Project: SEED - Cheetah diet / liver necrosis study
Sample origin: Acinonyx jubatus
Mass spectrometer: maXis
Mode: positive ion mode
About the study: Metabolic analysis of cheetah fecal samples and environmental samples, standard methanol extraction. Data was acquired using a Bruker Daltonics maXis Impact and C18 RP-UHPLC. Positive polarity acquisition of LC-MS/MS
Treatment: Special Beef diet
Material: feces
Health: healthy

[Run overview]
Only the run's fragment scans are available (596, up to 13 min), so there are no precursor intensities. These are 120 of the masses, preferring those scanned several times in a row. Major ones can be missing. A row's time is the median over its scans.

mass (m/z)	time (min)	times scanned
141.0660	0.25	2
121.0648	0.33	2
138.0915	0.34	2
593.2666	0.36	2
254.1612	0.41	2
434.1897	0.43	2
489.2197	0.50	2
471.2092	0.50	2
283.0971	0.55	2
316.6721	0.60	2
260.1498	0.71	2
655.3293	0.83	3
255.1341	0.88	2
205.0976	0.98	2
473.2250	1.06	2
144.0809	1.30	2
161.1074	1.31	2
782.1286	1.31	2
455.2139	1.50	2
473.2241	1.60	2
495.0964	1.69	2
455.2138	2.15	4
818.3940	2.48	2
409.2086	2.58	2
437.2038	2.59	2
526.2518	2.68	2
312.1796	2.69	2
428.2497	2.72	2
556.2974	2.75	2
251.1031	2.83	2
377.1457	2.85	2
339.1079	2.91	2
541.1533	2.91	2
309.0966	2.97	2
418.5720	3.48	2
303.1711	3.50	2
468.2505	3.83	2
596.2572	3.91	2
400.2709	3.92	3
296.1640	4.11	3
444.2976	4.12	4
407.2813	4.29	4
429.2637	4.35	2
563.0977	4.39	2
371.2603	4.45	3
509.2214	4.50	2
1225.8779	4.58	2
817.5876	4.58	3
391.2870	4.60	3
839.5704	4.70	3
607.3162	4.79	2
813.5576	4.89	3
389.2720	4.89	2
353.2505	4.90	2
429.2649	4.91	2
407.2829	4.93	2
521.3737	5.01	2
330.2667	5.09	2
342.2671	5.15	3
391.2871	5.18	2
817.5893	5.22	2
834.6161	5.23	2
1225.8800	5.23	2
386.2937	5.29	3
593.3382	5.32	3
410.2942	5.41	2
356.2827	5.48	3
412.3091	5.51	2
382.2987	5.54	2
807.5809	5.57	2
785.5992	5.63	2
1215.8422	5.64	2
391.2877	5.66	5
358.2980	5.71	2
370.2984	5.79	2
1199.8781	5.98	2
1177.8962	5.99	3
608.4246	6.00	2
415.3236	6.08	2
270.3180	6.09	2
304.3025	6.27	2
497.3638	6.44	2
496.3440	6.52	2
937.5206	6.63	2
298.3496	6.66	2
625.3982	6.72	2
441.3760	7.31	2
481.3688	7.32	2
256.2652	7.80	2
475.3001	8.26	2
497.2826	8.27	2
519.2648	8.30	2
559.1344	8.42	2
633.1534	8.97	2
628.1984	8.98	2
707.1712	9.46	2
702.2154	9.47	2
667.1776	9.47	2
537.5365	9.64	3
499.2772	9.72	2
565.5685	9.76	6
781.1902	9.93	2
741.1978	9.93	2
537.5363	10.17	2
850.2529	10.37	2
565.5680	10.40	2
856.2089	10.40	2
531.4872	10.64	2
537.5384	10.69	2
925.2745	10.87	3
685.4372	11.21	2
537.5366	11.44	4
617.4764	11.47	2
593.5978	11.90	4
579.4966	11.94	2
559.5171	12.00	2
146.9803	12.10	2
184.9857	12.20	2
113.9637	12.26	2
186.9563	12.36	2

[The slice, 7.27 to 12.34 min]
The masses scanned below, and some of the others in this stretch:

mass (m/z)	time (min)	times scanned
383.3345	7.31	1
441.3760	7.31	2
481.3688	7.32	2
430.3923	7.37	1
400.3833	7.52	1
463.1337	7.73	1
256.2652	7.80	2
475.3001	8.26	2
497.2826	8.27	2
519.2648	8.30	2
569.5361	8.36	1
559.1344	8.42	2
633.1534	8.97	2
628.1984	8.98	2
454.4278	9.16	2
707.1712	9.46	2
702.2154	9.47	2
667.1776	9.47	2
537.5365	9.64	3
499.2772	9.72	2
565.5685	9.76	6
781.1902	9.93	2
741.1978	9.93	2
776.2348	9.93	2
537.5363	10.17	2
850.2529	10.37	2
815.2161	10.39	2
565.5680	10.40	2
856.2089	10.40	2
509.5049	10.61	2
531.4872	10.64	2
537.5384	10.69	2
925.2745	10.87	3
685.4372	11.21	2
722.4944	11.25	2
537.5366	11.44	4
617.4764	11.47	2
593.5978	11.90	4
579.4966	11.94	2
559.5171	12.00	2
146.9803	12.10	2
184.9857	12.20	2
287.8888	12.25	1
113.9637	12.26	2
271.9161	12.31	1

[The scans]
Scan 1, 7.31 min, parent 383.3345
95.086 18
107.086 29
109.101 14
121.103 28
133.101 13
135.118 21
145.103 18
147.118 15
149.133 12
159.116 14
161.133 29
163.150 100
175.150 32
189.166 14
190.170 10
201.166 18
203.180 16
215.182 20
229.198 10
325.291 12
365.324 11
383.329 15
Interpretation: The ion is C27H43O+. (p = 1.00). Likely class: Steroids and steroid derivatives.
Annotated peaks:
- 95.086 = C7H11+
- 107.086 = C8H11+
- 109.101 = C8H13+
- 121.103 = C9H13+
- 133.101 = C10H13+
- 135.118 = C10H15+
- 145.103 = C11H13+
- 147.118 = C11H15+
- 149.133 = C11H17+
- 159.116 = C12H15+
- 161.133 = C12H17+
- 163.150 = C12H19+
- 175.150 = C13H19+
- 189.166 = C14H21+
- 201.166 = C15H21+
- 203.180 = C15H23+
- 215.182 = C16H23+
- 229.198 = C17H25+
- 325.291 = C24H37+ (loss of C3H6O)
- 365.324 = C27H41+ (loss of H2O)
- 383.329 = C27H43O+ precursor

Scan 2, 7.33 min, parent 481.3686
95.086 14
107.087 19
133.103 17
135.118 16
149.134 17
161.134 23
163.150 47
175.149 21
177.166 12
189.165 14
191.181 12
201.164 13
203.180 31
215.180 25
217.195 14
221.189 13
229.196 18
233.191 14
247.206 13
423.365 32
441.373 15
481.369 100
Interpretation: C30H50NaO3+; most likely C30H50O3 as [M+Na]+. No structure assigned. (p = 0.87).
Annotated peaks:
- 95.086 = C7H11+
- 107.087 = C8H11+
- 133.103 = C10H13+
- 135.118 = C10H15+
- 149.134 = C11H17+
- 161.134 = C12H17+
- 163.150 = C12H19+
- 175.149 = C13H19+
- 177.166 = C13H21+
- 189.165 = C14H21+
- 191.181 = C14H23+
- 233.191 = C16H25O+
- 481.369 = C30H50NaO3+ precursor

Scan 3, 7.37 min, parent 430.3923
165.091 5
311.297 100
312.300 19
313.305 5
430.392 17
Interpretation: [M]+ of C25H52NO4; a weak lead is bis(2-hydroxyethyl)-methyl-(2-octadecanoyloxyethyl)azanium, CCCCCCCCCCCCCCCCCC(=O)OCC[N+](C)(CCO)CCO or something close to it. (p = 0.62).
Annotated peaks:
- 165.091 = C10H13O2+
- 311.297 = C20H39O2+
- 430.392 = C25H52NO4+ precursor

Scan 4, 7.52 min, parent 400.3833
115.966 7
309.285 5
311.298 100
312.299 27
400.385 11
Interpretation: Tentative composition C24H50NO3+. (p = 0.90).
Annotated peaks:
- 311.298 = C20H39O2+ (loss of C4H11NO)
Possible structures for C24H50NO3 [M]+ (probability):
- 0.42 2-hydroxyethyl-dimethyl-(2-octadecanoyloxyethyl)azanium, CCCCCCCCCCCCCCCCCC(=O)OCC[N+](C)(C)CCO
- 0.58 none of these

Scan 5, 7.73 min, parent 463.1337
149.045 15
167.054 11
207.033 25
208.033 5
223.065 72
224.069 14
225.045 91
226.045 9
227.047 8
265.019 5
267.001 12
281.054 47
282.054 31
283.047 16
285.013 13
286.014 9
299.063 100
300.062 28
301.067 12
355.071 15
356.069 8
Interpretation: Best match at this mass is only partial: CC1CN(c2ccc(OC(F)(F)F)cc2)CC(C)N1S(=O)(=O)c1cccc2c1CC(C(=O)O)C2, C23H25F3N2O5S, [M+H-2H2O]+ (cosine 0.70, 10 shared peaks). No confident formula.

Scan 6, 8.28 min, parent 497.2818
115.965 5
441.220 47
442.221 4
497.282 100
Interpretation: [M+Na]+ of C28H43O4P; best candidate, uncertain: bis(2,4-ditert-butylphenyl) hydrogen phosphate, CC(C)(C)c1ccc(OP(=O)(O)Oc2ccc(C(C)(C)C)cc2C(C)(C)C)c(C(C)(C)C)c1. (p = 0.54). Likely class: Organic phosphoric acids and derivatives. Another ion of the same compound would help confirm this.
Annotated peaks:
- 441.220 = C24H35NaO4P+ (loss of C4H8)
- 497.282 = C28H43NaO4P+ precursor

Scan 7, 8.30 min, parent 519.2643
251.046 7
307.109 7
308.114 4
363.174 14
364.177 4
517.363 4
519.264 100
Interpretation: Appears at about the same time as scan 6, and together they fit one molecule, C28H43O4P, as [M+Na]+ there and [M+2Na-H]+ here. Without that clue: Tentative composition C24H40N4NaO5S+. Another ion of the same compound would help confirm this. (p = 0.67)

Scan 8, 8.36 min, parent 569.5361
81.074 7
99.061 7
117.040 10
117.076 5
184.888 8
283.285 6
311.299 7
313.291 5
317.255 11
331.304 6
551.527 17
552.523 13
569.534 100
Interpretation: Tentative composition C39H69O2+. This scan alone may not settle the call.

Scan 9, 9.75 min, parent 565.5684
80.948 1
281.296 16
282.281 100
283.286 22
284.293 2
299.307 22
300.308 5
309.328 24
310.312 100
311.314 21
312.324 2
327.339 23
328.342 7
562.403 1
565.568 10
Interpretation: Likely N-[2-(hexadecanoylamino)ethyl]octadecanamide, CCCCCCCCCCCCCCCCCC(=O)NCCNC(=O)CCCCCCCCCCCCCCC or a close isomer (C36H72N2O2, [M+H]+). (p = 0.73). Likely class: Fatty Acyls.
Annotated peaks:
- 281.296 = C18H37N2+
- 282.281 = C18H36NO+
- 299.307 = C18H39N2O+
- 309.328 = C20H41N2+
- 310.312 = C20H40NO+
- 327.339 = C20H43N2O+
- 565.568 = C36H73N2O2+ precursor

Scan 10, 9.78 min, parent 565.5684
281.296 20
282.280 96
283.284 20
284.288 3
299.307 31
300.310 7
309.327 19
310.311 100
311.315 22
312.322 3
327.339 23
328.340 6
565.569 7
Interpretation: Likely N-[2-(hexadecanoylamino)ethyl]octadecanamide, CCCCCCCCCCCCCCCCCC(=O)NCCNC(=O)CCCCCCCCCCCCCCC or a close isomer (C36H72N2O2, [M+H]+). (p = 0.73). Likely class: Fatty Acyls.
Annotated peaks:
- 281.296 = C18H37N2+
- 282.280 = C18H36NO+
- 299.307 = C18H39N2O+
- 309.327 = C20H41N2+
- 310.311 = C20H40NO+
- 327.339 = C20H43N2O+
- 565.569 = C36H73N2O2+ precursor

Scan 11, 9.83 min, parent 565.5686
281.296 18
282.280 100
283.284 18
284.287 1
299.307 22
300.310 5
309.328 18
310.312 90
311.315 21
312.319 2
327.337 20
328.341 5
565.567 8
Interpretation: Likely N-[2-(hexadecanoylamino)ethyl]octadecanamide, CCCCCCCCCCCCCCCCCC(=O)NCCNC(=O)CCCCCCCCCCCCCCC or a close isomer (C36H72N2O2, [M+H]+). (p = 0.73). Likely class: Fatty Acyls.
Annotated peaks:
- 281.296 = C18H37N2+
- 282.280 = C18H36NO+
- 299.307 = C18H39N2O+
- 309.328 = C20H41N2+
- 310.312 = C20H40NO+
- 327.337 = C20H43N2O+
- 565.567 = C36H73N2O2+ precursor

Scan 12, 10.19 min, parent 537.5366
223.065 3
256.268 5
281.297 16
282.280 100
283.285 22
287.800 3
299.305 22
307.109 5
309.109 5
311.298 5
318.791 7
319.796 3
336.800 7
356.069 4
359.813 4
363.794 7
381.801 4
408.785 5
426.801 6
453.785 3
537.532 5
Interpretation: [M+H]+ of C34H68N2O2; a weak lead is N-[2-(hexadecanoylamino)ethyl]hexadecanamide, CCCCCCCCCCCCCCCC(=O)NCCNC(=O)CCCCCCCCCCCCCCC or something close to it. (p = 0.64).
Annotated peaks:
- 281.297 = C18H37N2+
- 282.280 = C18H36NO+
- 299.305 = C18H39N2O+
- 311.298 = C20H39O2+
- 537.532 = C34H69N2O2+ precursor

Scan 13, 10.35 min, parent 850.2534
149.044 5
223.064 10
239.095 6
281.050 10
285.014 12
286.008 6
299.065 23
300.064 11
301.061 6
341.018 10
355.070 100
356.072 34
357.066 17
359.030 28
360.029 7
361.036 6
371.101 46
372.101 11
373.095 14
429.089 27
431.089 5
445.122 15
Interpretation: Reads as siloxane background ion. (p = 0.95)

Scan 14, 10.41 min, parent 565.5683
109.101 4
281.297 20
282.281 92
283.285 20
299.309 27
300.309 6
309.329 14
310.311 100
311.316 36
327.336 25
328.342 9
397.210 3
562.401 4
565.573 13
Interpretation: Likely N-[2-(hexadecanoylamino)ethyl]octadecanamide, CCCCCCCCCCCCCCCCCC(=O)NCCNC(=O)CCCCCCCCCCCCCCC or a close isomer (C36H72N2O2, [M+H]+). (p = 0.73). Likely class: Fatty Acyls.
Annotated peaks:
- 109.101 = C8H13+
- 281.297 = C18H37N2+
- 282.281 = C18H36NO+
- 299.309 = C18H39N2O+
- 309.329 = C20H41N2+
- 310.311 = C20H40NO+
- 327.336 = C20H43N2O+
- 565.573 = C36H73N2O2+ precursor

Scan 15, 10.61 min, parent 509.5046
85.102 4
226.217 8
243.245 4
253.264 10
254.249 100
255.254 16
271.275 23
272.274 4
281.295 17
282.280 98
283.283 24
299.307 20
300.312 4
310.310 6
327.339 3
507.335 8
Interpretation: [M+H]+ of C32H64N2O2; a weak lead is N-[2-(tetradecanoylamino)ethyl]hexadecanamide, CCCCCCCCCCCCCCCC(=O)NCCNC(=O)CCCCCCCCCCCCC or something close to it. (p = 0.50).
Annotated peaks:
- 226.217 = C14H28NO+
- 253.264 = C16H33N2+
- 254.249 = C16H32NO+
- 271.275 = C16H35N2O+
- 281.295 = C18H37N2+
- 282.280 = C18H36NO+
- 299.307 = C18H39N2O+
- 310.310 = C20H40NO+

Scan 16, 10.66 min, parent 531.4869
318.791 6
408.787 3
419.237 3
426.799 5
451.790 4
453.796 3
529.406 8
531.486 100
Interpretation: Appears at about the same time as scan 15, and the two masses fit one molecule, C32H64N2O2, as [M+H]+ there and [M+Na]+ here. The ion is then C32H64N2NaO2+.

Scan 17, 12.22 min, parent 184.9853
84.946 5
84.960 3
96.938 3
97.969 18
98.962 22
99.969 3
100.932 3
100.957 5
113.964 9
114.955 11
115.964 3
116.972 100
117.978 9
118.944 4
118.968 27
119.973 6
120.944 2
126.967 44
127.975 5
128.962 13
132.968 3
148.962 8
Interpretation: Reads as inorganic or metal-containing ion. (p = 0.80)

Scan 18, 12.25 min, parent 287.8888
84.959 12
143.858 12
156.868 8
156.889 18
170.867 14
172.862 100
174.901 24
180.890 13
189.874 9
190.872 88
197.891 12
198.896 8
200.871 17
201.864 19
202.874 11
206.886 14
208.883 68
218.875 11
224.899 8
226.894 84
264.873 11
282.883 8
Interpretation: Reads as inorganic or metal-containing ion. (p = 0.80)

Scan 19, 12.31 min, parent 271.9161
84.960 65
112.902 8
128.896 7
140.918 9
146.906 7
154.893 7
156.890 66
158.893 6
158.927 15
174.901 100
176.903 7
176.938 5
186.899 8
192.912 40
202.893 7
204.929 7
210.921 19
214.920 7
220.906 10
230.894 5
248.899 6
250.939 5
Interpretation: Reads as inorganic or metal-containing ion. (p = 0.80)

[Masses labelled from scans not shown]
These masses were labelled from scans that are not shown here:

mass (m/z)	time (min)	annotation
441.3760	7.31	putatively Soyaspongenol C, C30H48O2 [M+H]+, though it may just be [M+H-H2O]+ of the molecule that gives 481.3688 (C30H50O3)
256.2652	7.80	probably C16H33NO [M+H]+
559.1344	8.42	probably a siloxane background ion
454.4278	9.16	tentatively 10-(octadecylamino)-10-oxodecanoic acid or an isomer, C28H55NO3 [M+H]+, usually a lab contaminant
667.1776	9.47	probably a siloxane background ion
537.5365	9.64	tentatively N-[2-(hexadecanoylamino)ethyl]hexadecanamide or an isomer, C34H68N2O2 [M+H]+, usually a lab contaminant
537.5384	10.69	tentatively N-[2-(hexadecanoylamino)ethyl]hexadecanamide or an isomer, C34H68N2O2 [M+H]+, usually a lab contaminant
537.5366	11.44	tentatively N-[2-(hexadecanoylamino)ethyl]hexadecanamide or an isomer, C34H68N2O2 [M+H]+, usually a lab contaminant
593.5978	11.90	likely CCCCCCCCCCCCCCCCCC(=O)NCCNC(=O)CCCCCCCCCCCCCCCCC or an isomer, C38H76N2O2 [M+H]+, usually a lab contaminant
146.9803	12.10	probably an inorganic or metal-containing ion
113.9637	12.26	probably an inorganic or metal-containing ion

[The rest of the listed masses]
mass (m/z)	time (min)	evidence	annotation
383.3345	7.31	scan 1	C27H43O+
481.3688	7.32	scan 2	probably C30H50O3 [M+Na]+
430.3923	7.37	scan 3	tentatively bis(2-hydroxyethyl)-methyl-(2-octadecanoyloxyethyl)azanium or an isomer, C25H52NO4 [M]+, usually a lab contaminant
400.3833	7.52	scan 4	tentatively C24H50NO3+
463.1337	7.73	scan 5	unknown
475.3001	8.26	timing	probably [M+H]+ of the molecule that gives 497.2826 (C28H43O4P), usually a lab contaminant
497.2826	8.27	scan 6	tentatively bis(2,4-ditert-butylphenyl) hydrogen phosphate, C28H43O4P [M+Na]+, usually a lab contaminant
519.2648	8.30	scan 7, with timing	tentatively C24H40N4NaO5S+, though it may just be [M+2Na-H]+ of the molecule that gives 497.2826 (C28H43O4P), usually a lab contaminant
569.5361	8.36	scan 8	tentatively C39H69O2+
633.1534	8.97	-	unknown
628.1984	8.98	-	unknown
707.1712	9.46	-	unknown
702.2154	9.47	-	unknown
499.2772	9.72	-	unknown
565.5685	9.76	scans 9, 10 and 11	likely N-[2-(hexadecanoylamino)ethyl]octadecanamide or an isomer, C36H72N2O2 [M+H]+, usually a lab contaminant
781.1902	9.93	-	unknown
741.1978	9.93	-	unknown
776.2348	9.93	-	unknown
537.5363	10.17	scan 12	tentatively N-[2-(hexadecanoylamino)ethyl]hexadecanamide or an isomer, C34H68N2O2 [M+H]+, usually a lab contaminant
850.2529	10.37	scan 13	probably a siloxane background ion
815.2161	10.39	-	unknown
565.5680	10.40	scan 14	likely N-[2-(hexadecanoylamino)ethyl]octadecanamide or an isomer, C36H72N2O2 [M+H]+, usually a lab contaminant
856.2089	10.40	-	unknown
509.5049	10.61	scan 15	tentatively N-[2-(tetradecanoylamino)ethyl]hexadecanamide or an isomer, C32H64N2O2 [M+H]+, usually a lab contaminant
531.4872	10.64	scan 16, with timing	probably [M+Na]+ of the molecule that gives 509.5049 (C32H64N2O2), usually a lab contaminant
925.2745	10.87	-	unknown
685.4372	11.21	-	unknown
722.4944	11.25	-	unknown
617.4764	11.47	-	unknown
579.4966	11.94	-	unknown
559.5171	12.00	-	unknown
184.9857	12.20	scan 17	probably an inorganic or metal-containing ion
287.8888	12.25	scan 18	probably an inorganic or metal-containing ion
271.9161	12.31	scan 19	probably an inorganic or metal-containing ion

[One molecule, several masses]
- At 8.27 min, 2 masses probably come from one molecule, tentatively bis(2,4-ditert-butylphenyl) hydrogen phosphate (C28H43O4P), usually a lab contaminant: 497.2826 [M+Na]+ and 475.3001 [M+H]+.
- At 10.61 min, 2 masses probably come from one molecule, tentatively N-[2-(tetradecanoylamino)ethyl]hexadecanamide or an isomer (C32H64N2O2), usually a lab contaminant: 509.5049 [M+H]+ and 531.4872 [M+Na]+.